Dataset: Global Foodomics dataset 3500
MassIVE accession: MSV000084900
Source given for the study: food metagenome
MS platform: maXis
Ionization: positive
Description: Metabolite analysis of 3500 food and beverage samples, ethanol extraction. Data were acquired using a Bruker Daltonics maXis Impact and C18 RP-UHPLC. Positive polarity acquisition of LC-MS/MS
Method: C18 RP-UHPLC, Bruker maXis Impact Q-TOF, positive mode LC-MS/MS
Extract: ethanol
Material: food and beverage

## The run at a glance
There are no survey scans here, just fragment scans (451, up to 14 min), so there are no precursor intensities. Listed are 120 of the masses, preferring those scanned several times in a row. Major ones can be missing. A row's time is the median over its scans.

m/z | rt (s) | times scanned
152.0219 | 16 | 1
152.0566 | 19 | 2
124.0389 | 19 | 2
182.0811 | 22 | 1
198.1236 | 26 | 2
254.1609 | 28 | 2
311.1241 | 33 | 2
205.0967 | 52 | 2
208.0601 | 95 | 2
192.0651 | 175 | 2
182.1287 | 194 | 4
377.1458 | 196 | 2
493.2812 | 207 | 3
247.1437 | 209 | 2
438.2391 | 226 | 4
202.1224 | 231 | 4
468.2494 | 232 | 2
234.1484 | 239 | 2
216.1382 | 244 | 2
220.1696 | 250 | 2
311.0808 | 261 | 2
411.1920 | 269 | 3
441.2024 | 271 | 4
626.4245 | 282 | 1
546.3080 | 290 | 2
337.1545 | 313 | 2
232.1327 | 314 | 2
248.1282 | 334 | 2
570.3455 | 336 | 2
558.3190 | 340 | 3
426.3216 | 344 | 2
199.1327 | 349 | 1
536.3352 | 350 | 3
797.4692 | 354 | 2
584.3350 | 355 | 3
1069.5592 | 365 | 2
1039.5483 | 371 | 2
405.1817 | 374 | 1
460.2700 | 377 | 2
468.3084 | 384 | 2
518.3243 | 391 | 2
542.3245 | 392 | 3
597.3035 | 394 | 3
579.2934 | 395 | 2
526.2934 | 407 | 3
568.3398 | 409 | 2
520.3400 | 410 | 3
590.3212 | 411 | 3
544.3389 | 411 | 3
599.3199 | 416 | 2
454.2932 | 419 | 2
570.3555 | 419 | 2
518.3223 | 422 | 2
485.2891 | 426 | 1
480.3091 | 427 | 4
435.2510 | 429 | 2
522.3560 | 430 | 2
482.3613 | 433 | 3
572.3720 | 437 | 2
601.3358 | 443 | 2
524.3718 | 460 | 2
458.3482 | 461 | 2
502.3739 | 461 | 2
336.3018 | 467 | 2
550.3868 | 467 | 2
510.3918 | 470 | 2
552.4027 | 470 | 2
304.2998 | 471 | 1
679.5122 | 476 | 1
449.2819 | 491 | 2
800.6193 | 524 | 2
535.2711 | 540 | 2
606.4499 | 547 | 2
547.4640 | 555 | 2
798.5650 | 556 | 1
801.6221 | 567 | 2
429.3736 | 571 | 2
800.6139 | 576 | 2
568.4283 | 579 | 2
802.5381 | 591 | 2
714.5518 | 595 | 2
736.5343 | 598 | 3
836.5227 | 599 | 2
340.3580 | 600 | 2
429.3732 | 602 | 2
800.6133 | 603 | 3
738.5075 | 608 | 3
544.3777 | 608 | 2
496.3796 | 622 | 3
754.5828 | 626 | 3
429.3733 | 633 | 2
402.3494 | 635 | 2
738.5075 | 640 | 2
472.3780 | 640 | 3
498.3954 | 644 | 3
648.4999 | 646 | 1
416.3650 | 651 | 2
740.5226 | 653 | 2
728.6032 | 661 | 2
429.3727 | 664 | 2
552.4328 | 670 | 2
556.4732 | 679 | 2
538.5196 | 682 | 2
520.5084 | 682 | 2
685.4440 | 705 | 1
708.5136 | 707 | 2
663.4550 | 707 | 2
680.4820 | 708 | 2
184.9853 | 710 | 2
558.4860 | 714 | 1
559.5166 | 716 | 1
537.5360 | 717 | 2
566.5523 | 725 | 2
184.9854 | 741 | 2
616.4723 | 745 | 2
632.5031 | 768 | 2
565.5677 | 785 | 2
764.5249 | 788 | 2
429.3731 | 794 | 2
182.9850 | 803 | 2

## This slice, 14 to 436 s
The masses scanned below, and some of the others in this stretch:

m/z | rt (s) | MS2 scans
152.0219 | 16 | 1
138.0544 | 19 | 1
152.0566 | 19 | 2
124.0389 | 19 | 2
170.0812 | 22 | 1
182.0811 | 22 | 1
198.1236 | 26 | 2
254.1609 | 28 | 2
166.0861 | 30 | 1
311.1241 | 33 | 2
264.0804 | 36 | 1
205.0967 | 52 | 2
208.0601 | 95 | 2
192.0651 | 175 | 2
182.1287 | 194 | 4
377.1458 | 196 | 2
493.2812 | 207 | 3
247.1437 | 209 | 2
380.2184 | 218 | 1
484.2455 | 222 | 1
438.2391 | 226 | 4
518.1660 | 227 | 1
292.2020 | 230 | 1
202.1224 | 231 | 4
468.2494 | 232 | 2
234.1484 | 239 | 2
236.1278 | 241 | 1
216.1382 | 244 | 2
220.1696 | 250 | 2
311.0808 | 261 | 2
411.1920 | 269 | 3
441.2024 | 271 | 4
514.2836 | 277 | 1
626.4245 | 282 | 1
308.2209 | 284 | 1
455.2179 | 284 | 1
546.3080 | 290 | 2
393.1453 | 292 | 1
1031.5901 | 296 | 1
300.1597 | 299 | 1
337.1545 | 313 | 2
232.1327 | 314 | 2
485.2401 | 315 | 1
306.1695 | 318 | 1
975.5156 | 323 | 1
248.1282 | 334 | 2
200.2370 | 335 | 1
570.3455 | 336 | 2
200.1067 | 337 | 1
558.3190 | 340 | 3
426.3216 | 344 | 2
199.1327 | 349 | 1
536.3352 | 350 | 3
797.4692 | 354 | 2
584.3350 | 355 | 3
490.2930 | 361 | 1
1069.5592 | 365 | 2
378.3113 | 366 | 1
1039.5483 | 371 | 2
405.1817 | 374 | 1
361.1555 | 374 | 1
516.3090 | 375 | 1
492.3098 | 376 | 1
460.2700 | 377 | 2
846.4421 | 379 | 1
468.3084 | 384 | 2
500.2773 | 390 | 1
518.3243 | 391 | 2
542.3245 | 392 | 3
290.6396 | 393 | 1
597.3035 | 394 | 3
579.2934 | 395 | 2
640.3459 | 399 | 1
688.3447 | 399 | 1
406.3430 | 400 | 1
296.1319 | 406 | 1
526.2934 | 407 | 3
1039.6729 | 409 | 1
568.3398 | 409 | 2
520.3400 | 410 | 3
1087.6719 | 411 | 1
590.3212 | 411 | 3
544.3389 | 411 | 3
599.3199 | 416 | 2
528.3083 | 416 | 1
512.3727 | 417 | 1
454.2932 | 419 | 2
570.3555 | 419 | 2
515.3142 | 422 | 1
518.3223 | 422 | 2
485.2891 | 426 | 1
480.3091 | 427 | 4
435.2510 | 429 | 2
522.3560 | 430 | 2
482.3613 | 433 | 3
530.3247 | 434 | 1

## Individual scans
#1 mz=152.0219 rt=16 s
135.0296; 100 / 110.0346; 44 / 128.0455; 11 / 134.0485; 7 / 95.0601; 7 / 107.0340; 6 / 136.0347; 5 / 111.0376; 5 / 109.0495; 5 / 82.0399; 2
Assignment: Unknown.

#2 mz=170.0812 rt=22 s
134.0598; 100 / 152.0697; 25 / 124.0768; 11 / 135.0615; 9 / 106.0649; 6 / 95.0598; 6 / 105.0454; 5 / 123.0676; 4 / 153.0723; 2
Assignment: Putatively pyridoxine (C8H11NO3, [M+H]+): c1(CO)c(CO)cnc(C)c1O. Compound class: Pyridines and derivatives.
Assigned peaks:
- m/z 106.0649 C7H8N+ loss of CH2O2 + H2O
- m/z 134.0598 C8H8NO+ loss of 2 H2O
- m/z 152.0697 C8H10NO2+ loss of H2O

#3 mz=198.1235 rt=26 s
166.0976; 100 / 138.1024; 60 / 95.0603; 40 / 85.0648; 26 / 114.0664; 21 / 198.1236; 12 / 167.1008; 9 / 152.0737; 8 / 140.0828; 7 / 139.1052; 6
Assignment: The ion is C9H16N3O2+. Confidence 0.93.
Assigned peaks:
- m/z 85.0648 C5H9O+
- m/z 95.0603 C5H7N2+
- m/z 114.0664 C4H8N3O+ loss of C5H8O
- m/z 138.1024 C7H12N3+ loss of C2H4O2
- m/z 166.0976 C8H12N3O+ loss of CH4O
- m/z 198.1236 C9H16N3O2+ (precursor)

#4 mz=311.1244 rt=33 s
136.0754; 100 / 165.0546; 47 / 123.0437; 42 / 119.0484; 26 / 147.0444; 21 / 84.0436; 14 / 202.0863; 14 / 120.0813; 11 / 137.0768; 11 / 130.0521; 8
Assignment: [M+H]+ of C14H18N2O6. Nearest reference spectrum Glutamyltyrosine, NC(CCC(O)=NC(Cc1ccc(O)cc1)C(=O)O)C(=O)O; the fit is partial, so an isomer is as likely. Belongs to Organic acids and derivatives > Carboxylic acids and derivatives.
Assigned peaks:
- m/z 84.0436 C4H6NO+
- m/z 119.0484 C8H7O+
- m/z 123.0437 C7H7O2+
- m/z 136.0754 C8H10NO+
- m/z 147.0444 C9H7O2+
- m/z 165.0546 C9H9O3+
- m/z 202.0863 C12H12NO2+

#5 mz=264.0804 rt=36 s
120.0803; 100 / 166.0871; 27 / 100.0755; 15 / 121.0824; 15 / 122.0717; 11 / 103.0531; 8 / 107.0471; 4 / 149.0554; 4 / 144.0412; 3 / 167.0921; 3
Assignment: Tentative composition C12H14N3O2S+. This ion alone may not settle the call. Confidence 0.69.
Assigned peaks:
- m/z 100.0755 C5H10NO+
- m/z 103.0531 C8H7+
- m/z 120.0803 C8H10N+
- m/z 122.0717 C6H8N3+

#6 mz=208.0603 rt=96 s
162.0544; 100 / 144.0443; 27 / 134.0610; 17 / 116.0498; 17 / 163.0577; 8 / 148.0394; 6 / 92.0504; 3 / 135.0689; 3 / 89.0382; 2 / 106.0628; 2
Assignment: C10H10NO4+; most likely C10H9NO4 as [M+H]+. No structure assigned. Confidence 1.00. Class: Indoles and derivatives.
Assigned peaks:
- m/z 116.0498 C8H6N+ loss of C2H4O4
- m/z 144.0443 C9H6NO+ loss of CH2O2 + H2O
- m/z 148.0394 C8H6NO2+ loss of C2H4O2
- m/z 162.0544 C9H8NO2+ loss of CH2O2
Possible structures for C10H9NO4 [M+H]+ (probability):
- 2-(7-hydroxy-2-oxo-1,3-dihydroindol-3-yl)acetic acid, O=C(O)CC1C(=O)Nc2c(O)cccc21 14%
- 2-(6-hydroxy-2-oxo-1,3-dihydroindol-3-yl)acetic acid, O=C(O)CC1C(=O)Nc2cc(O)ccc21 5%
- 2-(5-hydroxy-2-oxo-1,3-dihydroindol-3-yl)acetic acid, O=C(O)CC1C(=O)Nc2ccc(O)cc21 (in silico) 3%
- other 78%

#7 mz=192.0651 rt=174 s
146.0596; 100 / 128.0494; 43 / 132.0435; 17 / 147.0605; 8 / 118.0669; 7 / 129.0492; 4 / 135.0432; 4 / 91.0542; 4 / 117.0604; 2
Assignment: Neutral formula C10H9NO3 ([M+H]+); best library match (2-oxo-2,3-dihydro-1H-indol-3-yl)acetic acid, SMILES O=C(O)CC1C(O)=Nc2ccccc21. Could also be 2-oxo-1,2,3,4-tetrahydroquinoline-4-carboxylic acid (O=C1CC(C(=O)O)c2ccccc2N1). (Indoles and derivatives).
Assigned peaks:
- m/z 91.0542 C7H7+
- m/z 128.0494 C9H6N+ loss of CH2O2 + H2O
- m/z 132.0435 C8H6NO+ loss of C2H4O2
- m/z 146.0596 C9H8NO+ loss of CH2O2

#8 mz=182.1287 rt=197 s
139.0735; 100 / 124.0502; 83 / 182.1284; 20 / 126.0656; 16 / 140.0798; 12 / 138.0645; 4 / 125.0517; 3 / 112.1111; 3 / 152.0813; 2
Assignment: C9H16N3O+; most likely C9H15N3O as [M+H]+. No structure assigned. Confidence 0.98.
Assigned peaks:
- m/z 124.0502 C5H6N3O+ loss of C4H10
- m/z 126.0656 C5H8N3O+ loss of C4H8
- m/z 139.0735 C6H9N3O+•
- m/z 182.1284 C9H16N3O+ (precursor)

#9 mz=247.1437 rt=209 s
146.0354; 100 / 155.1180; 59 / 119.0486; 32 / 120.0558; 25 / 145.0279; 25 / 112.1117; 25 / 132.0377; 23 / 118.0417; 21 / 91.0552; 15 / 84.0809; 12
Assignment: Formula candidates: C14H19N2O2+, score 0.62. Assuming C14H19N2O2+: fragment formulas: 155.1180 C8H15N2O+, 145.0279 C9H5O2+, 119.0486 C8H7O+, 112.1117 C7H14N+, 84.0809 C5H10N+.

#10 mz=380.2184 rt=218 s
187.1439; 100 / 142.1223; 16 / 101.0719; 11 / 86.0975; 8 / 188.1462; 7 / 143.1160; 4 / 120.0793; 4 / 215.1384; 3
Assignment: C19H30N3O5+; most likely C19H29N3O5 as [M+H]+. No structure assigned. Confidence 0.99. Class: Polypeptides.
Assigned peaks:
- m/z 142.1223 C8H16NO+
- m/z 187.1439 C9H19N2O2+
Possible structures for C19H29N3O5 [M+H]+ (probability):
- Thr-Ile-Phe, CCC(C)C(NC(=O)C(N)C(C)O)C(=O)NC(Cc1ccccc1)C(=O)O 44%
- Thr-Leu-Phe, CC(C)CC(NC(=O)C(N)C(C)O)C(=O)NC(Cc1ccccc1)C(=O)O 7%
- other 49%

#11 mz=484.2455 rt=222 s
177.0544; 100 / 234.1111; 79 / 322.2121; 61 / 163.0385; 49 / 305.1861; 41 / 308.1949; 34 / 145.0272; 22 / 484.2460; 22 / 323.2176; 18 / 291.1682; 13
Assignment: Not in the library, but it fragments like Coumaroyl,Caffeoyl-spermidine (O=C(C=Cc1ccc(O)c(O)c1)NCCCCNCCCNC(=O)C=Cc1ccc(O)cc1) offset by +30.0106 = +CH2O. Formula C26H33N3O6, [M+H]+. The scaffold is a hypothesis.
Assigned peaks:
- m/z 163.0385 C9H7O3+
- m/z 177.0544 C10H9O3+
- m/z 234.1111 C13H16NO3+
- m/z 305.1861 C17H25N2O3+
- m/z 308.1949 C16H26N3O3+
- m/z 322.2121 C17H28N3O3+
- m/z 484.2460 C26H34N3O6+ (precursor)

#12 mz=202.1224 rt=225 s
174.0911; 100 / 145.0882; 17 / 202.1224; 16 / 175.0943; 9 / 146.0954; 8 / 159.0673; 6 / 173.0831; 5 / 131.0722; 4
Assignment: C13H16NO+; most likely C13H15NO as [M+H]+. No structure assigned. Confidence 0.92. Class: Quinolines and derivatives.
Assigned peaks:
- m/z 145.0882 C10H11N+•
- m/z 146.0954 C10H12N+ loss of C3H4O
- m/z 174.0911 C11H12NO+ loss of C2H4
- m/z 202.1224 C13H16NO+ (precursor)
Possible structures for C13H15NO [M+H]+ (probability):
- 6-ethoxy-2,4-dimethylquinoline, CCOc1ccc2nc(C)cc(C)c2c1 53%
- other 47%

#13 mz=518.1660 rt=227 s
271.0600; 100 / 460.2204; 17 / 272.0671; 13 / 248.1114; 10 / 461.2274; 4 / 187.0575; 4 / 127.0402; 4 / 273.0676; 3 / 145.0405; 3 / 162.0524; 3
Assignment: The ion is C25H28NO11+. Confidence 0.99.
Assigned peaks:
- m/z 248.1114 C10H18NO6+
- m/z 271.0600 C15H11O5+
- m/z 272.0671 C15H12O5+•

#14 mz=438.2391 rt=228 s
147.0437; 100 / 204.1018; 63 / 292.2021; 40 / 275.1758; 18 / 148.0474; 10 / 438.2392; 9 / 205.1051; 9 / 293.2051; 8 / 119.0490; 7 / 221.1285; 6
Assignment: Putatively Dicoumaroyl Spermidine (C25H31N3O4, [M+H]+): O=C(C=Cc1ccc(O)cc1)NCCCCNCCCNC(=O)C=Cc1ccc(O)cc1. (Benzene and substituted derivatives).
Assigned peaks:
- m/z 119.0490 C8H7O+ (*C=Cc1ccc(O)cc1)
- m/z 147.0437 C9H7O2+ coumaroyl acylium
- m/z 204.1018 C12H14NO2+ (*CCCNC(=O)C=Cc1ccc(O)cc1)
- m/z 221.1285 C12H17N2O2+ (*NCCCNC(=O)C=Cc1ccc(O)cc1)
- m/z 275.1758 C16H23N2O2+
- m/z 292.2021 C16H26N3O2+
- m/z 438.2392 C25H32N3O4+ (precursor)

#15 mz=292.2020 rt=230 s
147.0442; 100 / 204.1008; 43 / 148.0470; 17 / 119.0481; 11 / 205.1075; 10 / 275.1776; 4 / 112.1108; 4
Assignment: C16H26N3O2+; most likely C16H25N3O2 as [M+H]+. No structure assigned. Confidence 0.95.
Assigned peaks:
- m/z 119.0481 C8H7O+
- m/z 147.0442 C9H7O2+
- m/z 204.1008 C12H14NO2+ loss of C4H12N2
Possible structures for C16H25N3O2 [M+H]+ (probability):
- p-Coumaroyl spermidine, NCCCNCCCCNC(=O)C=Cc1ccc(O)cc1 18%
- NCCCCNCCCNC(=O)C=Cc1ccc(O)cc1 (in silico) 16%
- other 66%

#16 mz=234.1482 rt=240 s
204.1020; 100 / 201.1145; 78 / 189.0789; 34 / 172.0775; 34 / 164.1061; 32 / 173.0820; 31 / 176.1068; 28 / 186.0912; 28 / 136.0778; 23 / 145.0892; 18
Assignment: The ion is C14H20NO2+. This ion alone may not settle the call. Confidence 0.94.
Assigned peaks:
- m/z 145.0892 C10H11N+•
- m/z 164.1061 C10H14NO+ loss of C4H6O
- m/z 176.1068 C11H14NO+ loss of C3H6O
- m/z 186.0912 C12H12NO+
- m/z 201.1145 C13H15NO+•
- m/z 204.1020 C12H14NO2+ loss of C2H6

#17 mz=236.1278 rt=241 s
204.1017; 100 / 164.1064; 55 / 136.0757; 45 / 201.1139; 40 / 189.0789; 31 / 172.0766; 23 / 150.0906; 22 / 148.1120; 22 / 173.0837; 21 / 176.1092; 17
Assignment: C13H18NO3+; most likely C13H17NO3 as [M+H]+. No structure assigned. Confidence 0.83.
Assigned peaks:
- m/z 136.0757 C8H10NO+
- m/z 148.1120 C10H14N+ loss of C3H4O3
- m/z 150.0906 C9H12NO+ loss of C4H6O2
- m/z 164.1064 C10H14NO+ loss of C3H4O2
- m/z 173.0837 C11H11NO+•
- m/z 189.0789 C11H11NO2+•
- m/z 201.1139 C13H15NO+•
- m/z 204.1017 C12H14NO2+ loss of CH4O

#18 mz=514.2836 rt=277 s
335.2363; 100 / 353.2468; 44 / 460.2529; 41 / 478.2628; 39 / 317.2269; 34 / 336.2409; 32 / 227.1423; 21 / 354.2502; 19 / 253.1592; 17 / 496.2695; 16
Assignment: Tentatively 7-oxo-taurodeoxycholate, CC(CCC(=O)NCCS(=O)(=O)O)C1CCC2C3C(=O)CC4CC(O)CCC4(C)C3CC(O)C12C (C26H43NO7S, [M+H]+). Confidence 0.70. Class: Steroids and steroid derivatives.
Assigned peaks:
- m/z 227.1423 C16H19O+
- m/z 253.1592 C18H21O+
- m/z 317.2269 C24H29+
- m/z 335.2363 C24H31O+
- m/z 353.2468 C24H33O2+
- m/z 460.2529 C26H38NO4S+ loss of 3 H2O
- m/z 478.2628 C26H40NO5S+ loss of 2 H2O
Possible structures for C26H43NO7S [M+H]+ (probability):
- 7-oxo-taurodeoxycholate, CC(CCC(=O)NCCS(=O)(=O)O)C1CCC2C3C(=O)CC4CC(O)CCC4(C)C3CC(O)C12C 70%
- other 30%

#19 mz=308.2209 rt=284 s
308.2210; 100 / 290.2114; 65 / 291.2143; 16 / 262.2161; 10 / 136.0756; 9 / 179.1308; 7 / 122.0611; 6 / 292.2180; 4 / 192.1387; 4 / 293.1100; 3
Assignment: C18H30NO3+; most likely C18H29NO3 as [M+H]+. No structure assigned. Confidence 1.00. Class: Pyridines and derivatives.
Assigned peaks:
- m/z 136.0756 C8H10NO+
- m/z 179.1308 C11H17NO+•
- m/z 192.1387 C12H18NO+
- m/z 262.2161 C17H28NO+ loss of CH2O2
- m/z 290.2114 C18H28NO2+ loss of H2O
- m/z 308.2210 C18H30NO3+ (precursor)

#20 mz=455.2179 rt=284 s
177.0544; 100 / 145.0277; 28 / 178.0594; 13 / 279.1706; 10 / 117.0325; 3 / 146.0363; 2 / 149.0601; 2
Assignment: C25H31N2O6+; most likely C25H30N2O6 as [M+H]+. No structure assigned. Confidence 1.00. Class: Cinnamic acids and derivatives.
Assigned peaks:
- m/z 145.0277 C9H5O2+
- m/z 177.0544 C10H9O3+
- m/z 279.1706 C15H23N2O3+
Possible structures for C25H30N2O6 [M+H]+ (probability):
- COc1cc(C=CC(=O)NCCCCCNC(=O)C=Cc2ccc(O)c(OC)c2)ccc1O (in silico) 21%
- other 79%

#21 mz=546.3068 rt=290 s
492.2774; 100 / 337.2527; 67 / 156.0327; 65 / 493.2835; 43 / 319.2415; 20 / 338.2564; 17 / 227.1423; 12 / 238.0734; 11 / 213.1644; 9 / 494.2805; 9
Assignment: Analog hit: a known compound | CC(CCC(=O)NC(CS(=O)(=O)O)C(=O)O)C1CCC2C3C(O)CC4CC(O)CCC4(C)C3CC(O)C12C | [M+H]+ | delta -13.9793 | +H2 -O. Ion C27H48NO8S+, neutral C27H47NO8S. Reads as a carbonyl reduced to CH2. Treat the relationship as a lead only.
Assigned peaks:
- m/z 156.0327 C3H10NO4S+
- m/z 227.1423 C16H19O+
- m/z 238.0734 C8H16NO5S+
- m/z 319.2415 C24H31+
- m/z 337.2527 C24H33O+
- m/z 492.2774 C27H42NO5S+ loss of 3 H2O

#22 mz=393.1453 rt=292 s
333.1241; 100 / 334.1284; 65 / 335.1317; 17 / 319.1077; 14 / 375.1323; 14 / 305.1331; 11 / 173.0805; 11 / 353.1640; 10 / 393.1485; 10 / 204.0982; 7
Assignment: C22H21N2O5+; most likely C22H20N2O5 as [M+H]+. No structure assigned. Confidence 0.76.
Assigned peaks:
- m/z 173.0805 C8H13O4+
- m/z 319.1077 C19H15N2O3+ loss of C3H6O2
- m/z 333.1241 C20H17N2O3+ loss of C2H4O2
- m/z 375.1323 C22H19N2O4+ loss of H2O

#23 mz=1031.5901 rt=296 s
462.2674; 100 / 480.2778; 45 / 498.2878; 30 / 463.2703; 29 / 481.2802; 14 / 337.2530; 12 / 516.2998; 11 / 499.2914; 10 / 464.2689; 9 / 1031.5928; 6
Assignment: The ion is C52H91N2O14S2+. Confidence 1.00. Class: Steroids and steroid derivatives.
Assigned peaks:
- m/z 337.2530 C24H33O+
- m/z 1031.5928 C52H91N2O14S2+ (precursor)

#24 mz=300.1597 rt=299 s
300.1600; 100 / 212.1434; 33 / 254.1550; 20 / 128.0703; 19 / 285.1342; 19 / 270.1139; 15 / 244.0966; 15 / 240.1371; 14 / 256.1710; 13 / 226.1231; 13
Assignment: The ion is C18H22NO3+. Confidence 0.98.
Assigned peaks:
- m/z 128.0703 C6H10NO2+
- m/z 212.1434 C15H18N+ loss of C3H4O3
- m/z 226.1231 C15H16NO+ loss of C3H6O2
- m/z 240.1371 C16H18NO+ loss of C2H4O2
- m/z 244.0966 C14H14NO3+ loss of C4H8
- m/z 285.1342 C17H19NO3+•
- m/z 300.1600 C18H22NO3+ (precursor)
Possible structures for C18H21NO3 [M+H]+ (probability):
- CC=C1C2C=C(C)CC1(C(=O)OC)c1ccc(OC)nc1C2 15%
- CC=C1C2C=C(C)CC1(C(=O)O)c1ccc(OC)nc1C2C 6%
- other 79%

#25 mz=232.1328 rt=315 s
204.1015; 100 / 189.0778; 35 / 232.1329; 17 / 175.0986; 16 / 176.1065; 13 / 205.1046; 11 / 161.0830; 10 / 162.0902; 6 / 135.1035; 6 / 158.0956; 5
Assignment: C14H18NO2+; most likely C14H17NO2 as [M+H]+. No structure assigned. Confidence 0.71.
Assigned peaks:
- m/z 158.0956 C11H12N+ loss of C3H6O2
- m/z 161.0830 C10H11NO+•
- m/z 162.0902 C10H12NO+ loss of C4H6O
- m/z 175.0986 C11H13NO+•
- m/z 176.1065 C11H14NO+ loss of C3H4O
- m/z 189.0778 C11H11NO2+•
- m/z 204.1015 C12H14NO2+ loss of C2H4
- m/z 232.1329 C14H18NO2+ (precursor)
Possible structures for C14H17NO2 [M+H]+ (probability):
- 6-ethoxy-2,2,4-trimethylquinolin-8-one, CCOC1=CC(=O)C2=NC(C)(C)C=C(C)C2=C1 17%
- other 83%

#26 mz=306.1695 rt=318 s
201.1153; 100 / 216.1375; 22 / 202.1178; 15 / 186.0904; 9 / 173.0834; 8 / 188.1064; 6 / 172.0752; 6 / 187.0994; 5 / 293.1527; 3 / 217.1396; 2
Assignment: C17H24NO4+; most likely C17H23NO4 as [M+H]+. No structure assigned. Confidence 0.81. Class: Benzodioxoles. A better scan would help confirm this.
Assigned peaks:
- m/z 172.0752 C11H10NO+
- m/z 186.0904 C12H12NO+
- m/z 188.1064 C12H14NO+
- m/z 201.1153 C13H15NO+•
- m/z 216.1375 C14H18NO+ loss of C3H6O3

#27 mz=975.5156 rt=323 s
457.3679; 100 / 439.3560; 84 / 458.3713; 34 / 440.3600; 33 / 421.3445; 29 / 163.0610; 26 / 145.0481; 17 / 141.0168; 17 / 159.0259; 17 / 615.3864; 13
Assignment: C48H79O20+; most likely C48H78O20 as [M+H]+. No structure assigned. A better scan would help confirm this. Confidence 0.80.
Assigned peaks:
- m/z 421.3445 C30H45O+
- m/z 439.3560 C30H47O2+
- m/z 457.3679 C30H49O3+
- m/z 615.3864 C36H55O8+

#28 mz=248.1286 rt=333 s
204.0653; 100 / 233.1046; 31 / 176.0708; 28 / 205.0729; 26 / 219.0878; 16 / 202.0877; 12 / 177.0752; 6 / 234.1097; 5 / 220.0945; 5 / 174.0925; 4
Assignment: C14H18NO3+; most likely C14H17NO3 as [M+H]+. No structure assigned. Confidence 0.97.
Assigned peaks:
- m/z 176.0708 C10H10NO2+ loss of C4H8O
- m/z 204.0653 C11H10NO3+ loss of C3H8
- m/z 205.0729 C11H11NO3+•
- m/z 219.0878 C12H13NO3+•
- m/z 233.1046 C13H15NO3+•

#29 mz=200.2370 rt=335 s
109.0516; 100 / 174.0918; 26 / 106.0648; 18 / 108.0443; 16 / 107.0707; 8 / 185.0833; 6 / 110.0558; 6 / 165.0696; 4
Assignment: Unassigned.

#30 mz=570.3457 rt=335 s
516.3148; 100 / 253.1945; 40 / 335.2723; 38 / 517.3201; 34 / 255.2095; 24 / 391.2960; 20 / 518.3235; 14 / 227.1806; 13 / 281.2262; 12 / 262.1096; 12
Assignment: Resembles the [M+H-H2O]+ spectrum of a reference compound (CC(CCC(O)C(C)C(=O)NCCS(=O)(=O)O)C1CCC2C3C(O)CC4CC(O)CCC4(C)C3CC(O)C12C, m/z 556.3303); the precursor differs by +CH2. Ion formula C30H52NO7S+. Treat the relationship as a lead only.
Assigned peaks:
- m/z 253.1945 C19H25+
- m/z 255.2095 C19H27+
- m/z 262.1096 C11H20NO4S+
- m/z 281.2262 C21H29+
- m/z 516.3148 C30H46NO4S+ loss of 3 H2O

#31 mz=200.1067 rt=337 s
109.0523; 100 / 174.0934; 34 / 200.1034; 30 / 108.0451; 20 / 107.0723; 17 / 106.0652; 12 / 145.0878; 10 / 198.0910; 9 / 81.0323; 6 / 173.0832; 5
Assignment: C13H14NO+; most likely C13H13NO as [M+H]+. No structure assigned. Confidence 0.95. Class: Benzene and substituted derivatives.
Assigned peaks:
- m/z 106.0652 C7H8N+ loss of C6H6O
- m/z 107.0723 C7H9N+•
- m/z 108.0451 C6H6NO+ loss of C7H8
- m/z 109.0523 C6H7NO+•
- m/z 145.0878 C10H11N+•

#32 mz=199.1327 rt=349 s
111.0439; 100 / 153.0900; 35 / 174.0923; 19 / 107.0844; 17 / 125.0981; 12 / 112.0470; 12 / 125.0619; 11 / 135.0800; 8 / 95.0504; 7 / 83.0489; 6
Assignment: Tentative composition C11H19O3+. The call may need more than this one scan. Confidence 0.84.
Assigned peaks:
- m/z 83.0489 C5H7O+
- m/z 107.0844 C8H11+ loss of C3H8O3
- m/z 111.0439 C6H7O2+ loss of C5H12O
- m/z 135.0800 C9H11O+
- m/z 153.0900 C9H13O2+ loss of C2H6O

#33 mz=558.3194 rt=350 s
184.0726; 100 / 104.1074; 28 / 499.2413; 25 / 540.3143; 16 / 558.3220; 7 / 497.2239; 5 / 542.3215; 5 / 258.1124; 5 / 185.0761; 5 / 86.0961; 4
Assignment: C28H49NO8P+; most likely C28H48NO8P as [M+H]+. No structure assigned. Confidence 0.88. Class: Glycerophospholipids.
Assigned peaks:
- m/z 86.0961 C5H12N+
- m/z 104.1074 C5H14NO+
- m/z 184.0726 C5H15NO4P+
- m/z 258.1124 C15H16NO3+
- m/z 558.3220 C28H49NO8P+ (precursor)

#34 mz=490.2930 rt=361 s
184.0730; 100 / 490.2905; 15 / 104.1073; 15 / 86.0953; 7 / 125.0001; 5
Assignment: C24H45NO7P+; most likely C24H44NO7P as [M+H]+. No structure assigned. Confidence 0.97. Class: Glycerophospholipids.
Assigned peaks:
- m/z 86.0953 C5H12N+
- m/z 104.1073 C5H14NO+
- m/z 125.0001 C2H6O4P+
- m/z 184.0730 C5H15NO4P+
- m/z 490.2905 C24H45NO7P+ (precursor)

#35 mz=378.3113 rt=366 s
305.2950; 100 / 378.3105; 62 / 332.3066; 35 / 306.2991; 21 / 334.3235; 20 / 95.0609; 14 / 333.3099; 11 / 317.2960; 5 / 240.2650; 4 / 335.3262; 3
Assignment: C22H40N3O2+; most likely C22H39N3O2 as [M+H]+. No structure assigned. Confidence 0.97. Class: Carboxylic acids and derivatives.
Assigned peaks:
- m/z 95.0609 C5H7N2+
- m/z 305.2950 C20H37N2+ loss of C2H3NO2
- m/z 317.2960 C21H37N2+ loss of CH3NO2
- m/z 332.3066 C21H38N3+ loss of CH2O2
- m/z 378.3105 C22H40N3O2+ (precursor)
Possible structures for C22H39N3O2 [M+H]+ (probability):
- CCCCCCCCCCCCCCCC1NC(C(=O)O)Cc2[nH]cnc21 (in silico) 19%
- other 81%

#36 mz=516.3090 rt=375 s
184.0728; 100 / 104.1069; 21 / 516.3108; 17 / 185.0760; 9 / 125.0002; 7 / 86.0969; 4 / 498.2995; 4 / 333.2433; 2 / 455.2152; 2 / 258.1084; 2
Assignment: [M+H]+ of LPC 18:4, C26H46NO7P (rule-based lipid annotation).
Assigned peaks:
- m/z 104.1069 C5H14NO+
- m/z 125.0002 C2H6O4P+
- m/z 184.0728 C5H15NO4P+
- m/z 516.3108 C26H47NO7P+ (precursor)

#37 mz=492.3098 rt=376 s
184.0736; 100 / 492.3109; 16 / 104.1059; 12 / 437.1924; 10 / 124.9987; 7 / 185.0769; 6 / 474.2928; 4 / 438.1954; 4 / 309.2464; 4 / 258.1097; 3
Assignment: LPC 16:2, C24H46NO7P, [M+H]+; lysophosphatidylcholine by its class-specific fragments. The chain is known only by its carbons and double bonds.
Assigned peaks:
- m/z 104.1059 C5H14NO+
- m/z 124.9987 C2H6O4P+
- m/z 184.0736 C5H15NO4P+
- m/z 492.3109 C24H47NO7P+ (precursor)

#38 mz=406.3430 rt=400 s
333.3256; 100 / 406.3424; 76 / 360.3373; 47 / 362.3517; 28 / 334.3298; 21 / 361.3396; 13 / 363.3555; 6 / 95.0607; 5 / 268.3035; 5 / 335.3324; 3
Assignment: C24H44N3O2+; most likely C24H43N3O2 as [M+H]+. No structure assigned. Confidence 0.99. Class: Carboxylic acids and derivatives.
Assigned peaks:
- m/z 95.0607 C5H7N2+
- m/z 333.3256 C22H41N2+ loss of C2H3NO2
- m/z 360.3373 C23H42N3+ loss of CH2O2
- m/z 362.3517 C23H44N3+ loss of CO2
- m/z 406.3424 C24H44N3O2+ (precursor)

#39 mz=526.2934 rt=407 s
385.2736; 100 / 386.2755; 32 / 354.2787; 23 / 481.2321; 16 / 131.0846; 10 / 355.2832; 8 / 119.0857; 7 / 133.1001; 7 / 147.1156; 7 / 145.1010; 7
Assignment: lysophosphatidylethanolamine; LPE 22:6; C27H44NO7P; [M+H]+.
Assigned peaks:
- m/z 119.0857 C9H11+
- m/z 131.0846 C10H11+
- m/z 133.1001 C10H13+
- m/z 145.1010 C11H13+
- m/z 147.1156 C11H15+
- m/z 354.2787 C24H36NO+
- m/z 385.2736 C25H37O3+
- m/z 481.2321 C25H38O7P+ loss of C2H7N

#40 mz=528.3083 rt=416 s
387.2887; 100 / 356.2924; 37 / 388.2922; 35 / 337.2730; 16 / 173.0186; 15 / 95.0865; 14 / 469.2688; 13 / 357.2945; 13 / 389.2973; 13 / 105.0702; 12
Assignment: The ion is C27H47NO7P+. Confidence 1.00. Class: Glycerophospholipids.
Assigned peaks:
- m/z 105.0702 C8H9+
- m/z 337.2730 C21H37O3+
- m/z 387.2887 C25H39O3+
- m/z 469.2688 C25H42O6P+ loss of C2H5NO

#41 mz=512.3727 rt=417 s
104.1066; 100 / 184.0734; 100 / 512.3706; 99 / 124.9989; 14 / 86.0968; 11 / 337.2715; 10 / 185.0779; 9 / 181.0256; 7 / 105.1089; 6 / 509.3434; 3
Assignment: C25H55NO7P+; most likely C25H54NO7P as [M+H]+. No structure assigned. Confidence 0.98. Class: Glycerophospholipids.
Assigned peaks:
- m/z 86.0968 C5H12N+
- m/z 104.1066 C5H14NO+
- m/z 124.9989 C2H6O4P+
- m/z 181.0256 C5H10O5P+
- m/z 184.0734 C5H15NO4P+
- m/z 512.3706 C25H55NO7P+ (precursor)
Possible structures for C25H54NO7P [M+H]+ (probability):
- 1-O-(2-methoxyhexadecyl)-glycerol-3-phosphocholine, CCCCCCCCCCCCCCC(COCC(O)COP(=O)([O-])OCC[N+](C)(C)C)OC 47%
- other 53%

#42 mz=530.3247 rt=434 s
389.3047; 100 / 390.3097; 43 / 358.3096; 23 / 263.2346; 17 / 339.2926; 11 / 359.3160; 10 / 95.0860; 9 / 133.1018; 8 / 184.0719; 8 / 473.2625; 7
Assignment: The ion is C27H49NO7P+. Confidence 1.00. Class: Glycerophospholipids.
Assigned peaks:
- m/z 95.0860 C7H11+
- m/z 133.1018 C10H13+
- m/z 339.2926 C24H37N+•
- m/z 358.3096 C24H40NO+
- m/z 359.3160 C21H43O4+
- m/z 389.3047 C25H41O3+

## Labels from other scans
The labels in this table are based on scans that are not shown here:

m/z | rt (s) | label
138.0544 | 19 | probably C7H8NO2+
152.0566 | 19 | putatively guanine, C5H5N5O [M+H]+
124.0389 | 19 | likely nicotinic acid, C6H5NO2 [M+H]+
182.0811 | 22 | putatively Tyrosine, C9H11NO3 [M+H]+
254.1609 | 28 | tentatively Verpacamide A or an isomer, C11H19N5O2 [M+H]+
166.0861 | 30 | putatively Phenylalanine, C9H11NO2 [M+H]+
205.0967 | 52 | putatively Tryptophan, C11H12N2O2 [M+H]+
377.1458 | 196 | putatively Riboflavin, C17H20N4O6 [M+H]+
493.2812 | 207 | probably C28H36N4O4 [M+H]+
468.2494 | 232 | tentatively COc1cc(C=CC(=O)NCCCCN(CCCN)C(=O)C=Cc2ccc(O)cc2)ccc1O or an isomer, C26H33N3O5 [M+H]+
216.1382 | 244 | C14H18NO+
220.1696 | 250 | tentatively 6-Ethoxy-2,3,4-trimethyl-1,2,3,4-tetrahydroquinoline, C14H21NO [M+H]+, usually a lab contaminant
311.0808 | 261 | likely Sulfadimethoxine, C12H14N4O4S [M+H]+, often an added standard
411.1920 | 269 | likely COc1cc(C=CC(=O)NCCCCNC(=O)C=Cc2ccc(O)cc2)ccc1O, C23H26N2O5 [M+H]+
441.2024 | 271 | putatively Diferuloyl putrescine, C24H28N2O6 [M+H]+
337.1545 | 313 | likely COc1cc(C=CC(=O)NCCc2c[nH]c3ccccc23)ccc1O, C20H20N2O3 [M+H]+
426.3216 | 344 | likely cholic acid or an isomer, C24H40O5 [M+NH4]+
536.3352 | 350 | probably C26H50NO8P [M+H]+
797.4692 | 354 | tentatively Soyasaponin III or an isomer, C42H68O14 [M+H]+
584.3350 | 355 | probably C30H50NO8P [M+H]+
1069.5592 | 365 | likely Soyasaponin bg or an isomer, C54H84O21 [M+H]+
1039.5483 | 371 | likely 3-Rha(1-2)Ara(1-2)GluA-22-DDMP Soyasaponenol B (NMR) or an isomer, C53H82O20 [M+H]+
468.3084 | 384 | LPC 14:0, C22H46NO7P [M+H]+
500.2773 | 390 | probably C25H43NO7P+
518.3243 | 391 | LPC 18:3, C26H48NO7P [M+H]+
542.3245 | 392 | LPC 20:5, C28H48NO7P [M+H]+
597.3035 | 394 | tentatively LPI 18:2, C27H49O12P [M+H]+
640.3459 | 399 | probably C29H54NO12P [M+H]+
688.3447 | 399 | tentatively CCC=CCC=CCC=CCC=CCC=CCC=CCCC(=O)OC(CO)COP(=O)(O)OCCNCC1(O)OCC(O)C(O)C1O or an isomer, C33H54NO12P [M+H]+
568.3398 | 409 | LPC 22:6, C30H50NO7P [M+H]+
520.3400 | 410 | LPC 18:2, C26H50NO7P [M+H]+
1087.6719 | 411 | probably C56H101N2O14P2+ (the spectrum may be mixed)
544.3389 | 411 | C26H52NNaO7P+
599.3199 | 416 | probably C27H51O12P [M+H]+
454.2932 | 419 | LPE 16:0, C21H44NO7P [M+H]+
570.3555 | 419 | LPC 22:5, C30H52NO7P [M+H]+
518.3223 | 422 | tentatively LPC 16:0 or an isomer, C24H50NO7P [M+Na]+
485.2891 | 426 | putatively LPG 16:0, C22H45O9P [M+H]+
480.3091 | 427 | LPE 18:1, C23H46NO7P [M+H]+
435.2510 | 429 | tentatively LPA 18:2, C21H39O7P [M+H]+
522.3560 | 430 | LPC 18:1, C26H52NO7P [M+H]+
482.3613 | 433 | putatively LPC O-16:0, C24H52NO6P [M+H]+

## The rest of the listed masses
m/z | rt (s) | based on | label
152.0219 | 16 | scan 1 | unassigned
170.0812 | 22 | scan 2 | putatively pyridoxine, C8H11NO3 [M+H]+
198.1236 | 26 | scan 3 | C9H16N3O2+
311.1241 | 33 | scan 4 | tentatively Glutamyltyrosine or an isomer, C14H18N2O6 [M+H]+
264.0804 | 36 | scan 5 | tentatively C12H14N3O2S+
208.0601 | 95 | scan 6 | probably C10H9NO4 [M+H]+
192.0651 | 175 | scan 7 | putatively (2-oxo-2,3-dihydro-1H-indol-3-yl)acetic acid or an isomer, C10H9NO3 [M+H]+
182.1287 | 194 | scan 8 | probably C9H15N3O [M+H]+
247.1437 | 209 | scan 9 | unassigned
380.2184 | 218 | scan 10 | probably C19H29N3O5 [M+H]+
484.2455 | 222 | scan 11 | probably C26H33N3O6 [M+H]+
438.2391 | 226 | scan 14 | putatively Dicoumaroyl Spermidine, C25H31N3O4 [M+H]+
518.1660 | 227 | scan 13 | C25H28NO11+
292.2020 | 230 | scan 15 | probably C16H25N3O2 [M+H]+
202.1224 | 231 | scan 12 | probably C13H15NO [M+H]+
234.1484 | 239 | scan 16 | probably C14H20NO2+
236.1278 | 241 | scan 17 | probably C13H17NO3 [M+H]+
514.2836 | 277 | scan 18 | tentatively 7-oxo-taurodeoxycholate, C26H43NO7S [M+H]+
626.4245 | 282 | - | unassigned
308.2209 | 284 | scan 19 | probably C18H29NO3 [M+H]+
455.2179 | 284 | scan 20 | probably C25H30N2O6 [M+H]+
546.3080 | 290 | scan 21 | probably C27H47NO8S [M+H]+
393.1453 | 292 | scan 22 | probably C22H20N2O5 [M+H]+
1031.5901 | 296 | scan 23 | C52H91N2O14S2+
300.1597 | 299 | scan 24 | C18H22NO3+
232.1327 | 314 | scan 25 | probably C14H17NO2 [M+H]+
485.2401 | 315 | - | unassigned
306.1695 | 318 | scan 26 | probably C17H23NO4 [M+H]+
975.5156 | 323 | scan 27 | probably C48H78O20 [M+H]+
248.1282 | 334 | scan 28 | probably C14H17NO3 [M+H]+
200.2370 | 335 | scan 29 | unassigned
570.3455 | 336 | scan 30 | C30H52NO7S+
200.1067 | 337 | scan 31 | probably C13H13NO [M+H]+
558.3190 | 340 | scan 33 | probably C28H48NO8P [M+H]+
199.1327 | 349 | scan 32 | tentatively C11H19O3+
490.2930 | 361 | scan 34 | probably C24H44NO7P [M+H]+
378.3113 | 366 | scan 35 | probably C22H39N3O2 [M+H]+
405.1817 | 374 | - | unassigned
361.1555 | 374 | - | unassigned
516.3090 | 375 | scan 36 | LPC 18:4, C26H46NO7P [M+H]+
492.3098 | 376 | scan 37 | LPC 16:2, C24H46NO7P [M+H]+
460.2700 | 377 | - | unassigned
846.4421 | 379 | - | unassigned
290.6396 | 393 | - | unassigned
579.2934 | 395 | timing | probably [M+H-H2O]+ of the molecule that gives 597.3035 (tentatively LPI 18:2)
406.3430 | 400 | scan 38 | probably C24H43N3O2 [M+H]+
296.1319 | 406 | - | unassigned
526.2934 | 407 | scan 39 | LPE 22:6, C27H44NO7P [M+H]+
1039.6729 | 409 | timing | probably [2M+H]+ of the molecule that gives 520.3400 (LPC 18:2)
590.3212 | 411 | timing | probably [M+Na]+ of the molecule that gives 568.3398 (LPC 22:6)
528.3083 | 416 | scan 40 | C27H47NO7P+
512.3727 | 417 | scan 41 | probably C25H54NO7P [M+H]+
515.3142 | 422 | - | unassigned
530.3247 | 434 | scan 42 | C27H49NO7P+

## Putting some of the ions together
- At 394 s, 2 masses probably come from one molecule, tentatively LPI 18:2 (C27H49O12P): 597.3035 [M+H]+ and 579.2934 [M+H-H2O]+.
- At 409 s, 2 masses probably come from one molecule, LPC 22:6 (C30H50NO7P): 568.3398 [M+H]+ and 590.3212 [M+Na]+.
- At 410 s, 2 masses probably come from one molecule, LPC 18:2 (C26H50NO7P): 520.3400 [M+H]+ and 1039.6729 [2M+H]+.